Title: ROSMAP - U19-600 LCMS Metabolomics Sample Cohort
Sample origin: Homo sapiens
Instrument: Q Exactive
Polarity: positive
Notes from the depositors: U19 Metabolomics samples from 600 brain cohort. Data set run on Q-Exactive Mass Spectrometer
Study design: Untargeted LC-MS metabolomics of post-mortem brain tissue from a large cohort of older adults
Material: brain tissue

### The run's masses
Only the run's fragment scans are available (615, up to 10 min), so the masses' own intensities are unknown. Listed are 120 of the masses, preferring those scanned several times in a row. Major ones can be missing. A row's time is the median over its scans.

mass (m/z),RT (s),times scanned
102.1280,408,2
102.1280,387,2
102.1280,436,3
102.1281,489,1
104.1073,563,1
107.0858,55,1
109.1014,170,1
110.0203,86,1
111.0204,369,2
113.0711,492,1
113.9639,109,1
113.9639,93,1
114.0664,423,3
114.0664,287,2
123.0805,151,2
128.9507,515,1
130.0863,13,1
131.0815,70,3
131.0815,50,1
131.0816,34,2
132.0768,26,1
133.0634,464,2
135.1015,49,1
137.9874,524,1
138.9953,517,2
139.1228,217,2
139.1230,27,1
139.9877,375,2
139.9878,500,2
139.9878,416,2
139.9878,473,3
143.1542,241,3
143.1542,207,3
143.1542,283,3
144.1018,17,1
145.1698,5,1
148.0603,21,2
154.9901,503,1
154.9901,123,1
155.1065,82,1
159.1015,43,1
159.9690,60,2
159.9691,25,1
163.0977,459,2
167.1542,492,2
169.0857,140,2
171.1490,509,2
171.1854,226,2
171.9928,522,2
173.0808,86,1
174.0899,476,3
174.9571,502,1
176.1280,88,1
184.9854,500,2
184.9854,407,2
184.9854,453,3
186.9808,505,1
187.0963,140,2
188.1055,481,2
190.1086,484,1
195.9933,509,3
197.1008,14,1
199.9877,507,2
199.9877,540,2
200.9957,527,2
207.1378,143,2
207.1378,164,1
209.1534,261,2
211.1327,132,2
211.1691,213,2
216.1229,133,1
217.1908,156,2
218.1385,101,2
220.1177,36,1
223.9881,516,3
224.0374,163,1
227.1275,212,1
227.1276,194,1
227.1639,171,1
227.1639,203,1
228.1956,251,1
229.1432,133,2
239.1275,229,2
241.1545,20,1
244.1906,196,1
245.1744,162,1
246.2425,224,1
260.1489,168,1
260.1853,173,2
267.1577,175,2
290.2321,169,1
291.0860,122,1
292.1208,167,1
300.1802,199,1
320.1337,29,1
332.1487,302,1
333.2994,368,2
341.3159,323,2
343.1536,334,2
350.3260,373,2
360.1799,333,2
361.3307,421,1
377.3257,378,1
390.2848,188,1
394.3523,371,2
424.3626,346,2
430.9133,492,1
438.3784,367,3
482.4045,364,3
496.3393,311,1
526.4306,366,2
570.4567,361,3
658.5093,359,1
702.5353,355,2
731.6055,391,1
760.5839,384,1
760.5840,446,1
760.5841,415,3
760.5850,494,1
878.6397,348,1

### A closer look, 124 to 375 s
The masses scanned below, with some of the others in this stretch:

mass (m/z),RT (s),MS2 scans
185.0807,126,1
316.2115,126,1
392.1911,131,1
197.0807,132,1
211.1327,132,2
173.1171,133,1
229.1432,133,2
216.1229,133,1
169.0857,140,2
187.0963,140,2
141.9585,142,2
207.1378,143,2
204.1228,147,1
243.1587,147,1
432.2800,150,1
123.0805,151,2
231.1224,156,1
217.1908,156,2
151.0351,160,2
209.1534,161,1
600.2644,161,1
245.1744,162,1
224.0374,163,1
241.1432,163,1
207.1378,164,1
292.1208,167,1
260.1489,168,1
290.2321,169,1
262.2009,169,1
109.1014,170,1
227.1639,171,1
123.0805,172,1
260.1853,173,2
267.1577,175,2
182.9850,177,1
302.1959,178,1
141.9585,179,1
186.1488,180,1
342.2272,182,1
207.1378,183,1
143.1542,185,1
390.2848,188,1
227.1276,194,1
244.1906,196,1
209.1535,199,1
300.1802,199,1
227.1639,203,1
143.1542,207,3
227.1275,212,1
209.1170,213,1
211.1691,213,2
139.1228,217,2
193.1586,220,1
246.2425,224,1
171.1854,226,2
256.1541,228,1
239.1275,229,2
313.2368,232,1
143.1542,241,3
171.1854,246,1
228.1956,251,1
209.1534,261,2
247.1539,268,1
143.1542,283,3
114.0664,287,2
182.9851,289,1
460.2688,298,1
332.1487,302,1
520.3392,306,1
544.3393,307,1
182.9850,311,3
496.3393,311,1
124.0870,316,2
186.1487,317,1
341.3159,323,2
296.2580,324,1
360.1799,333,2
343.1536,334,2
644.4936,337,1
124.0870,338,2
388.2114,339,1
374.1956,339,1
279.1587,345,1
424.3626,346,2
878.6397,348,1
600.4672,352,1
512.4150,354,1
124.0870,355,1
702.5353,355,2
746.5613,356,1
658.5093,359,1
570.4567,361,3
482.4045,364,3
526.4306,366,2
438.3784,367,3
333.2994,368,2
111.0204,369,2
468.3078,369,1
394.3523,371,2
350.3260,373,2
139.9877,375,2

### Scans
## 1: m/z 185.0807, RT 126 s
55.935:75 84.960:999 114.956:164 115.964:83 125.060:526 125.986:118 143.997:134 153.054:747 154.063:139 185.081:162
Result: Ion C9H13O4+, likely [M+H]+ of C9H12O4; structure open.

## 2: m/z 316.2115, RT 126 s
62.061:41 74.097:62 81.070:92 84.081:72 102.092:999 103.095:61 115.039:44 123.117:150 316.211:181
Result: Fragment formulas: 123.117 C9H15+, 102.092 C5H12NO+, 81.070 C6H9+. Ion C16H30NO5+, likely [M+H]+ of C16H29NO5; structure open. Likely class: Fatty Acyls.
Structure candidates for C16H29NO5 [M+H]+, most likely first:
- COC(=O)CCC(=O)OCCN1C(C)(C)CC(O)CC1(C)C 11%
- CC1(C)CC(OC(=O)CCCC(=O)O)CC(C)(C)N1CCO (in silico) 3%
- COC(=O)CCC(=O)OC1CC(C)(C)N(CCO)C(C)(C)C1 (in silico) 3%
- not listed 83%

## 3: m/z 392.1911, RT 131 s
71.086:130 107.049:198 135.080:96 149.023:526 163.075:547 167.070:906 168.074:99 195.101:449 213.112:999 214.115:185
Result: Tentatively Dihydrosyringin, COc1cc(CCCO)cc(OC)c1OC1OC(CO)C(O)C(O)C1O or a related isomer (C17H26O9, [M+NH4]+). Likely class: Organooxygen compounds.

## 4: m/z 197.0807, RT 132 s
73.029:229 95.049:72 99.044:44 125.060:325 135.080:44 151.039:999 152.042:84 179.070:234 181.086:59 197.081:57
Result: Peaks explained: 179.070 C10H11O3+, 151.039 C8H7O3+, 125.060 C7H9O2+. Tentatively beta-Hydroxypropiovanillone, COc1cc(C(=O)CCO)ccc1O (C10H12O4, [M+H]+). Likely class: Organooxygen compounds.
Structure candidates for C10H12O4 [M+H]+, most likely first:
- beta-Hydroxypropiovanillone, COc1cc(C(=O)CCO)ccc1O 55%
- 3-hydroxy-1-(3-hydroxy-4-methoxyphenyl)propan-1-one, COc1ccc(C(=O)CCO)cc1O 3%
- not listed 42%

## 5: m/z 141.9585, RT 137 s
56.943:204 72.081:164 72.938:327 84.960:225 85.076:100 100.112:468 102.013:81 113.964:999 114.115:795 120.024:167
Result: Likely inorganic or metal-containing ion.

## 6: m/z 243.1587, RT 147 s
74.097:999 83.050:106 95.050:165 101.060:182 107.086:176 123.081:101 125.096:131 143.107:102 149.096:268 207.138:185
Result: Ion C13H23O4+, likely [M+H]+ of C13H22O4; structure open.

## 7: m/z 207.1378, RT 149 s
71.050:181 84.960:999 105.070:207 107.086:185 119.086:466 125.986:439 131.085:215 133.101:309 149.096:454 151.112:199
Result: Peaks explained: 149.096 C10H13O+, 133.101 C10H13+, 131.085 C10H11+, 119.086 C9H11+. Composition C13H19O2+; not identified further.

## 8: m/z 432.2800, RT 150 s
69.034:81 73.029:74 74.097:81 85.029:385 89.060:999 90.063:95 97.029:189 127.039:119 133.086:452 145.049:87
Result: Tentatively Nonaethylene glycol, OCCOCCOCCOCCOCCOCCOCCOCCOCCO (C18H38O10, [M+NH4]+).
Structure candidates for C18H38O10 [M+NH4]+, most likely first:
- Nonaethylene glycol, OCCOCCOCCOCCOCCOCCOCCOCCOCCO 63%
- not listed 37%

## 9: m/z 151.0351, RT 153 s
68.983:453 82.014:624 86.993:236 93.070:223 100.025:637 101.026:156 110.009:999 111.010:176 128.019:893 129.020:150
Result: Likely magnesium adduct ion: MgC5H7N2O2+.

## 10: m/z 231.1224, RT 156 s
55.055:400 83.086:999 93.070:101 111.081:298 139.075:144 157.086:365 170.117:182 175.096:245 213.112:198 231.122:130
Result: Assigned ions: 213.112 C11H17O4+, 175.096 C8H15O4+, 157.086 C8H13O3+, 111.081 C7H11O+, 83.086 C6H11+, 55.055 C4H7+. Ion C11H19O5+, likely [M+H]+ of C11H18O5; structure open.
Structure candidates for C11H18O5 [M+H]+, most likely first:
- 8-(oxiran-2-ylmethoxy)-8-oxooctanoic acid, O=C(O)CCCCCCC(=O)OCC1CO1 19%
- not listed 81%

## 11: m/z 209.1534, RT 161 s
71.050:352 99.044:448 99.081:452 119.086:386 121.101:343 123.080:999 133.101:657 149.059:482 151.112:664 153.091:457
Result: Ion C13H21O2+, likely [M+H]+ of C13H20O2; structure open.
Structure candidates for C13H20O2 [M+H]+, most likely first:
- CC(=O)C=CC12OC1(C)CCCC2(C)C 22%
- 3,5,5-trimethyl-4-(3-oxobutyl)cyclohex-2-en-1-one, CC(=O)CCC1C(C)=CC(=O)CC1(C)C 9%
- not listed 69%

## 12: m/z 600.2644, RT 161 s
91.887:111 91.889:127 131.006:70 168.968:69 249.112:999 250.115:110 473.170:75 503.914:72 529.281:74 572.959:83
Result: Tentatively Lyoniresinol 9'-glucoside, COc1cc(C2c3c(cc(OC)c(O)c3OC)CC(CO)C2COC2OC(CO)C(O)C(O)C2O)cc(OC)c1O or a related isomer (C28H38O13, [M+NH4]+).
Structure candidates for C28H38O13 [M+NH4]+, most likely first:
- Lyoniresinol 9'-glucoside, COc1cc(C2c3c(cc(OC)c(O)c3OC)CC(CO)C2COC2OC(CO)C(O)C(O)C2O)cc(OC)c1O 33%
- not listed 67%

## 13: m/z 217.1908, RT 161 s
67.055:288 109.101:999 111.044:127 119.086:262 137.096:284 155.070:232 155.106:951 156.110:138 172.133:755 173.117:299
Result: Ion formula probably C11H25N2O2+. This ion alone may not settle the call.

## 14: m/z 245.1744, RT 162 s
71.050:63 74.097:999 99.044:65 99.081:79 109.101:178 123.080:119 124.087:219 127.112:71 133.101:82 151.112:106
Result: Fragment formulas: 123.080 C8H11O+, 109.101 C8H13+. Ion formula probably C13H25O4+. Some main peaks are unassigned, so the spectrum may be mixed.

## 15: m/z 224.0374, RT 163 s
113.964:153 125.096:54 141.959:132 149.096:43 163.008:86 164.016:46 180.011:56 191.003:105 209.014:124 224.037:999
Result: Fragment formulas: 180.011 C8H6NO2S+, 113.964 C3NO2S+. Ion C10H10NO3S+, likely [M+H]+ of C10H9NO3S; structure open.

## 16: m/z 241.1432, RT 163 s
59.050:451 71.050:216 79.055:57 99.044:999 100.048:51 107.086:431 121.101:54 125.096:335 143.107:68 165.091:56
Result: Assigned ions: 107.086 C8H11+, 99.044 C5H7O2+, 59.050 C3H7O+. Ion C13H21O4+, likely [M+H]+ of C13H20O4; structure open.
Structure candidates for C13H20O4 [M+H]+, most likely first:
- 6,6-dimethylundecane-2,5,7,10-tetrone, CC(=O)CCC(=O)C(C)(C)C(=O)CCC(C)=O (in silico) 13%
- tridecane-2,5,9,12-tetrone, CC(=O)CCC(=O)CCCC(=O)CCC(C)=O 8%
- CC12CCC3(OO1)C(C)(C)CCC(=O)C3(C)O2 3%
- not listed 76%

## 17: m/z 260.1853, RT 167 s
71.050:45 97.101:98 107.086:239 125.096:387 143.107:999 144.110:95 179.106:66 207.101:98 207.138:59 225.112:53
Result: Ion C13H26NO4+, likely [M+NH4]+ of C13H22O4; structure open.

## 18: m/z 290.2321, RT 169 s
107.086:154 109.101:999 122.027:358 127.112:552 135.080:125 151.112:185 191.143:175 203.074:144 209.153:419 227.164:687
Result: Fragments: 227.164 C13H23O3+, 209.153 C13H21O2+, 191.143 C13H19O+, 151.112 C10H15O+, 127.112 C8H15O+, 109.101 C8H13+. Ion C15H32NO4+, likely [M+NH4]+ of C15H28O4; structure open.

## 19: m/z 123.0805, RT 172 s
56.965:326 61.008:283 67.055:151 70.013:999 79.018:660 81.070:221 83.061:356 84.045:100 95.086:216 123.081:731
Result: Composition C8H11O+; not identified further. This scan alone may not settle the call.

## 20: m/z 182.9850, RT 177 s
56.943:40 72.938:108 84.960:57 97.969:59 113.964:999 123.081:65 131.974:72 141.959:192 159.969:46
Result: Likely inorganic or metal-containing ion.

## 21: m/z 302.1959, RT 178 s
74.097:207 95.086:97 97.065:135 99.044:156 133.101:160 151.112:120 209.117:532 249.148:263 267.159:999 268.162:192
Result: Composition C15H28NO5+; not identified further.

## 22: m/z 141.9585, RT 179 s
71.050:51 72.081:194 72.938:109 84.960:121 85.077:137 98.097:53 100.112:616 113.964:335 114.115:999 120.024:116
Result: Likely iron adduct ion: FeC3H4NO2+. This scan alone may not settle the call.

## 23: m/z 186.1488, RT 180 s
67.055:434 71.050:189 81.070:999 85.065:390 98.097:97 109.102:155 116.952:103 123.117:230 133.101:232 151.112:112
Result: Ion C10H20NO2+, likely [M+NH4]+ of C10H16O2; structure open.

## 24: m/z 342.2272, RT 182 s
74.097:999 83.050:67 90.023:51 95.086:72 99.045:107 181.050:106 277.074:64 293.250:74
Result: Ion formula probably C18H32NO5+. This scan alone may not settle the call.

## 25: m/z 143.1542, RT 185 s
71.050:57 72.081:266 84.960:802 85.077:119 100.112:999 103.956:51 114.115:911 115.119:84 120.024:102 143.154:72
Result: Assigned ions: 100.112 C6H14N+, 72.081 C4H10N+. Ion C8H19N2+, likely [M+H]+ of C8H18N2; structure open.

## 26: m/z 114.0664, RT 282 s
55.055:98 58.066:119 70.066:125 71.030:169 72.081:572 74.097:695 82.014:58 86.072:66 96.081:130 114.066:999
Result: Ion formula probably C4H8N3O+. The call may need more than this one scan. Some main peaks are unassigned, so the spectrum may be mixed.

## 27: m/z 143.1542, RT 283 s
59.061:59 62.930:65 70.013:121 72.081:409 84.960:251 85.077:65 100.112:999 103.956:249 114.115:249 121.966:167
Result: Ion C8H19N2+, likely [M+H]+ of C8H18N2; structure open.

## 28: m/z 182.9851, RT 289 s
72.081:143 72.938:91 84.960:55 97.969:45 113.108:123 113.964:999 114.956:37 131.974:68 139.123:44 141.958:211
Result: Likely inorganic or metal-containing ion.

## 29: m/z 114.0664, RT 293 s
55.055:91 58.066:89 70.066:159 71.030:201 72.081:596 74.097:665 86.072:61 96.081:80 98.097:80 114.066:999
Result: Ion formula probably C4H8N3O+. The call may need more than this one scan. Some main peaks are unassigned, so the spectrum may be mixed.

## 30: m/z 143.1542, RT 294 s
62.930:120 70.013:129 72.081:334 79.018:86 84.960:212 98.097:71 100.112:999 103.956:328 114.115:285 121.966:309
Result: Ion C8H19N2+, likely [M+H]+ of C8H18N2; structure open.

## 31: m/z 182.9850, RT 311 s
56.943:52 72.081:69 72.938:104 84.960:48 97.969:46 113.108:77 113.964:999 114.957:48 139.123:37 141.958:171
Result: Likely inorganic or metal-containing ion.

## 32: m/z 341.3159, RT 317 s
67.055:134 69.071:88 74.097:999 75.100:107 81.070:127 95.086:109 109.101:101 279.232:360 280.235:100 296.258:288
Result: Ion formula probably C20H41N2O2+. This ion alone may not settle the call.

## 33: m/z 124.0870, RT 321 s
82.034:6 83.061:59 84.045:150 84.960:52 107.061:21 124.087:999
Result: Ion formula probably C6H10N3+.

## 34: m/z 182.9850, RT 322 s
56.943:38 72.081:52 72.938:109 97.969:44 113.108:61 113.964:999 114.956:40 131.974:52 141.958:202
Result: Likely inorganic or metal-containing ion.

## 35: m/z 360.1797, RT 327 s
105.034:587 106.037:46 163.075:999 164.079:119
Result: Assigned product ions: 163.075 C10H11O2+, 105.034 C7H5O+. Tentatively Di(propylene glycol) dibenzoate, CC(COCC(C)OC(=O)c1ccccc1)OC(=O)c1ccccc1 (C20H22O5, [M+NH4]+).
Structure candidates for C20H22O5 [M+NH4]+, most likely first:
- Di(propylene glycol) dibenzoate, CC(COCC(C)OC(=O)c1ccccc1)OC(=O)c1ccccc1 63%
- 2-(2-benzoyloxypropoxy)propyl benzoate, CC(COC(=O)c1ccccc1)OCC(C)OC(=O)c1ccccc1 14%
- 2-(1-benzoyloxypropan-2-yloxy)propyl benzoate, CC(COC(=O)c1ccccc1)OC(C)COC(=O)c1ccccc1 6%
- 3-(3-benzoyloxypropoxy)propyl benzoate, O=C(OCCCOCCCOC(=O)c1ccccc1)c1ccccc1 4%
- not listed 13%

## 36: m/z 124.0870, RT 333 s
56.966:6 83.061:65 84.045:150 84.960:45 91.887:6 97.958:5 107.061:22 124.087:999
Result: Assigned product ions: 107.061 C6H7N2+, 83.061 C4H7N2+. Ion formula probably C6H10N3+.

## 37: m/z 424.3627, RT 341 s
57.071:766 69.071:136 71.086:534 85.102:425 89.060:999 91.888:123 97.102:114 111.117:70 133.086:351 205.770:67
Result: Tentatively Laureth-5, CCCCCCCCCCCCOCCOCCOCCOCCOCCO or a related isomer (C22H46O6, [M+NH4]+). Likely class: Organooxygen compounds.

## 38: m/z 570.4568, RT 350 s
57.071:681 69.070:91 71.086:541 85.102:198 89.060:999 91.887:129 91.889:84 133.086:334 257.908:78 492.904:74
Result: Tentatively CCCCCCCCCCCCCOCCOCCOCCOCCOCCOCCOCCOCCO or a related isomer (C29H60O9, [M+NH4]+). Likely class: Organooxygen compounds.

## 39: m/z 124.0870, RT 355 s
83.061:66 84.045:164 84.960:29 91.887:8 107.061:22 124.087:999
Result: Ion formula probably C6H10N3+.

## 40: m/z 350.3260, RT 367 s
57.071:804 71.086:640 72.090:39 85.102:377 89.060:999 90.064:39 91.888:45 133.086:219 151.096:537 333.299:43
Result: Assigned ions: 151.096 C6H15O4+, 85.102 C6H13+, 71.086 C5H11+, 57.071 C4H9+. Tentatively 2-[2-(2-tridecoxyethoxy)ethoxy]ethanol, CCCCCCCCCCCCCOCCOCCOCCO or a related isomer (C19H40O4, [M+NH4]+).

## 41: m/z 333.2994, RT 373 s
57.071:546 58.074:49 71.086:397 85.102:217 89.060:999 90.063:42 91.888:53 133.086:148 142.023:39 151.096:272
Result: Elutes with scan 40, and together they fit one molecule, C19H40O4, as [M+NH4]+ there and [M+H]+ here. Tentatively 2-[2-(2-tridecoxyethoxy)ethoxy]ethanol, CCCCCCCCCCCCCOCCOCCOCCO or a related isomer (C19H40O4, [M+H]+).

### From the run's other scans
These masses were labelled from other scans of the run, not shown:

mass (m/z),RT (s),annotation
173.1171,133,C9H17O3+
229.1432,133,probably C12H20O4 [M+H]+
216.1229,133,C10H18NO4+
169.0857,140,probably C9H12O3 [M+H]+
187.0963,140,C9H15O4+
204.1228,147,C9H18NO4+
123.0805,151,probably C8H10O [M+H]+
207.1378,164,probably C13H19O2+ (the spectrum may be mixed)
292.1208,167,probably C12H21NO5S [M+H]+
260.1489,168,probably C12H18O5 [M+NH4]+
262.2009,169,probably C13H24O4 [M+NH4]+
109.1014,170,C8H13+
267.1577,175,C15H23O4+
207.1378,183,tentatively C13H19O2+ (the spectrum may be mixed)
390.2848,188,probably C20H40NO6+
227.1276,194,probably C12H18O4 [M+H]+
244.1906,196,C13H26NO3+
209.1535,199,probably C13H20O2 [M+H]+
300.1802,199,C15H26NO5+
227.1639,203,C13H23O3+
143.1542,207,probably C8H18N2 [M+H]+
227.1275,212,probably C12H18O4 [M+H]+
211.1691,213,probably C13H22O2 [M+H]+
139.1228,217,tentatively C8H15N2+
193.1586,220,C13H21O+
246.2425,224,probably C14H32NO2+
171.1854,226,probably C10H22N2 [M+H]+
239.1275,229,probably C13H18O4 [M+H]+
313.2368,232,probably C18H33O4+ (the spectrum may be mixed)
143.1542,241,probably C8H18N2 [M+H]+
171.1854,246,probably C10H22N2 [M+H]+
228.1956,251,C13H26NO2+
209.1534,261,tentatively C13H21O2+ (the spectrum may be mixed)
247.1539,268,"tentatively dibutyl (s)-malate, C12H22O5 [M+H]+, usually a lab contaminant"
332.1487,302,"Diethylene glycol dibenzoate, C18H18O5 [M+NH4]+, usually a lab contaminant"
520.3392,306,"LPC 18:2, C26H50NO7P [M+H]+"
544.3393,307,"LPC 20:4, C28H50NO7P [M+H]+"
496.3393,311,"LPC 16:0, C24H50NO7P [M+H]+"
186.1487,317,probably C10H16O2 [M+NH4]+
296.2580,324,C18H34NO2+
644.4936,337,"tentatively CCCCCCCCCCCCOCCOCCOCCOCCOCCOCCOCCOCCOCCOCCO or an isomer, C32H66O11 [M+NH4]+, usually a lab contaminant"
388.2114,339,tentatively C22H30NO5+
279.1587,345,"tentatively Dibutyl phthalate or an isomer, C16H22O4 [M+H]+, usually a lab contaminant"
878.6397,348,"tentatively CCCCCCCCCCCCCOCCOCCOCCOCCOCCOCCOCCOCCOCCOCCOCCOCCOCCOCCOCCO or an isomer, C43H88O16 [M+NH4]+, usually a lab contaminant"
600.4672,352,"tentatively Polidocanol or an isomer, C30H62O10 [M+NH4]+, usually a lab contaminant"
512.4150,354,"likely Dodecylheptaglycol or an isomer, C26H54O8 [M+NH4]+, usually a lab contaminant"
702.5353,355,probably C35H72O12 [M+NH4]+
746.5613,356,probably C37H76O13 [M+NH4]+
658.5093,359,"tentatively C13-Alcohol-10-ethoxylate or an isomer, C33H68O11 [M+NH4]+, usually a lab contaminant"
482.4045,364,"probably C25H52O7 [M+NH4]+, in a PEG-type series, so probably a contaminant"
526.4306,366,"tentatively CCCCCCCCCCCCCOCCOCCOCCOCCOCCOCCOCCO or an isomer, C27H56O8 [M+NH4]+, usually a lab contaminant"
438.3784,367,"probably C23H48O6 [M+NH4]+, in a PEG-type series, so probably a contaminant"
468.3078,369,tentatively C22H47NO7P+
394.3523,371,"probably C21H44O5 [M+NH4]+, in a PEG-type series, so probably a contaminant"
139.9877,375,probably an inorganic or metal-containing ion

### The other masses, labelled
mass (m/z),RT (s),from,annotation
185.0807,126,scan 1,probably C9H12O4 [M+H]+
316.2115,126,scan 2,probably C16H29NO5 [M+H]+
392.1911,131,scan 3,"tentatively Dihydrosyringin or an isomer, C17H26O9 [M+NH4]+"
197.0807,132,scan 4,"tentatively beta-Hydroxypropiovanillone, C10H12O4 [M+H]+"
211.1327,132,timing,probably [M+H-H2O]+ of the molecule that gives 229.1432 (C12H20O4)
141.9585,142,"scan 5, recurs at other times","probably an inorganic or metal-containing ion (perhaps background, or a peak's tail)"
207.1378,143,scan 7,C13H19O2+
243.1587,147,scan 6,probably C13H22O4 [M+H]+
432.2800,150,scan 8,"tentatively Nonaethylene glycol, C18H38O10 [M+NH4]+, usually a lab contaminant"
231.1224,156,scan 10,probably C11H18O5 [M+H]+
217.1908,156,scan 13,tentatively C11H25N2O2+
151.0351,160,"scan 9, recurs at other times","probably a magnesium adduct ion (perhaps background, or a peak's tail)"
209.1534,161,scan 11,probably C13H20O2 [M+H]+
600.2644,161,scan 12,"tentatively Lyoniresinol 9'-glucoside or an isomer, C28H38O13 [M+NH4]+"
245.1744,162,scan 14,tentatively C13H25O4+ (the spectrum may be mixed)
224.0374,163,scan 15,probably C10H9NO3S [M+H]+
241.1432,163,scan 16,probably C13H20O4 [M+H]+
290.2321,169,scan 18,probably C15H28O4 [M+NH4]+
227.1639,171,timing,probably [M+H-H2O]+ of the molecule that gives 262.2009 (C13H24O4)
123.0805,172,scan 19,probably C8H11O+
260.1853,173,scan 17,probably C13H22O4 [M+NH4]+
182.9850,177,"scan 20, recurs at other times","probably an inorganic or metal-containing ion (perhaps background, or a peak's tail)"
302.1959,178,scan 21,C15H28NO5+
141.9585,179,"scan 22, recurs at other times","probably an iron adduct ion (perhaps background, or a peak's tail)"
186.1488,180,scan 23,probably C10H16O2 [M+NH4]+
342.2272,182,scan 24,tentatively C18H32NO5+
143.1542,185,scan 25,probably C8H18N2 [M+H]+
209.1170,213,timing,probably [M+H-H2O]+ of the molecule that gives 227.1275 (C12H18O4)
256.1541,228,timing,probably [M+NH4]+ of the molecule that gives 239.1275 (C13H18O4)
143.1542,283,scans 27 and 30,probably C8H18N2 [M+H]+
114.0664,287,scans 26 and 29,tentatively C4H8N3O+ (the spectrum may be mixed)
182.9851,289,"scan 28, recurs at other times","probably an inorganic or metal-containing ion (perhaps background, or a peak's tail)"
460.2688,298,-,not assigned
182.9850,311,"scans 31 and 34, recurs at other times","probably an inorganic or metal-containing ion (perhaps background, or a peak's tail)"
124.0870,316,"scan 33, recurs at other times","tentatively C6H10N3+ (perhaps background, or a peak's tail)"
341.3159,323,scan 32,tentatively C20H41N2O2+
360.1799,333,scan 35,"tentatively Di(propylene glycol) dibenzoate, C20H22O5 [M+NH4]+, usually a lab contaminant"
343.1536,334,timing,"probably [M+H]+ of the molecule that gives 360.1799 (tentatively Di(propylene glycol) dibenzoate), usually a lab contaminant"
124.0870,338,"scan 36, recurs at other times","tentatively C6H10N3+ (perhaps background, or a peak's tail)"
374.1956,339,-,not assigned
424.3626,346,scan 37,"tentatively Laureth-5 or an isomer, C22H46O6 [M+NH4]+, usually a lab contaminant"
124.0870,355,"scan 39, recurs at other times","tentatively C6H10N3+ (perhaps background, or a peak's tail)"
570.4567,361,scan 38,"tentatively CCCCCCCCCCCCCOCCOCCOCCOCCOCCOCCOCCOCCO or an isomer, C29H60O9 [M+NH4]+, usually a lab contaminant"
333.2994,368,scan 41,"tentatively 2-[2-(2-tridecoxyethoxy)ethoxy]ethanol or an isomer, C19H40O4 [M+H]+, usually a lab contaminant"
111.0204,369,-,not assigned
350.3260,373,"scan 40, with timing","probably [M+NH4]+ of the molecule that gives 333.2994 (tentatively 2-[2-(2-tridecoxyethoxy)ethoxy]ethanol or an isomer), usually a lab contaminant"

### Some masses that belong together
- At 133 s, 2 masses probably come from one molecule, C12H20O4: 229.1432 [M+H]+ and 211.1327 [M+H-H2O]+.
- At 169 s, 2 masses probably come from one molecule, C13H24O4: 262.2009 [M+NH4]+ and 227.1639 [M+H-H2O]+.
- At 212 s, 2 masses probably come from one molecule, C12H18O4: 227.1275 [M+H]+ and 209.1170 [M+H-H2O]+.
- At 229 s, 2 masses probably come from one molecule, C13H18O4: 239.1275 [M+H]+ and 256.1541 [M+NH4]+.
- At 333 s, 2 masses probably come from one molecule, tentatively Di(propylene glycol) dibenzoate (C20H22O5), usually a lab contaminant: 360.1799 [M+NH4]+ and 343.1536 [M+H]+.
- At 368 s, 2 masses probably come from one molecule, tentatively 2-[2-(2-tridecoxyethoxy)ethoxy]ethanol or an isomer (C19H40O4), usually a lab contaminant: 333.2994 [M+H]+ and 350.3260 [M+NH4]+.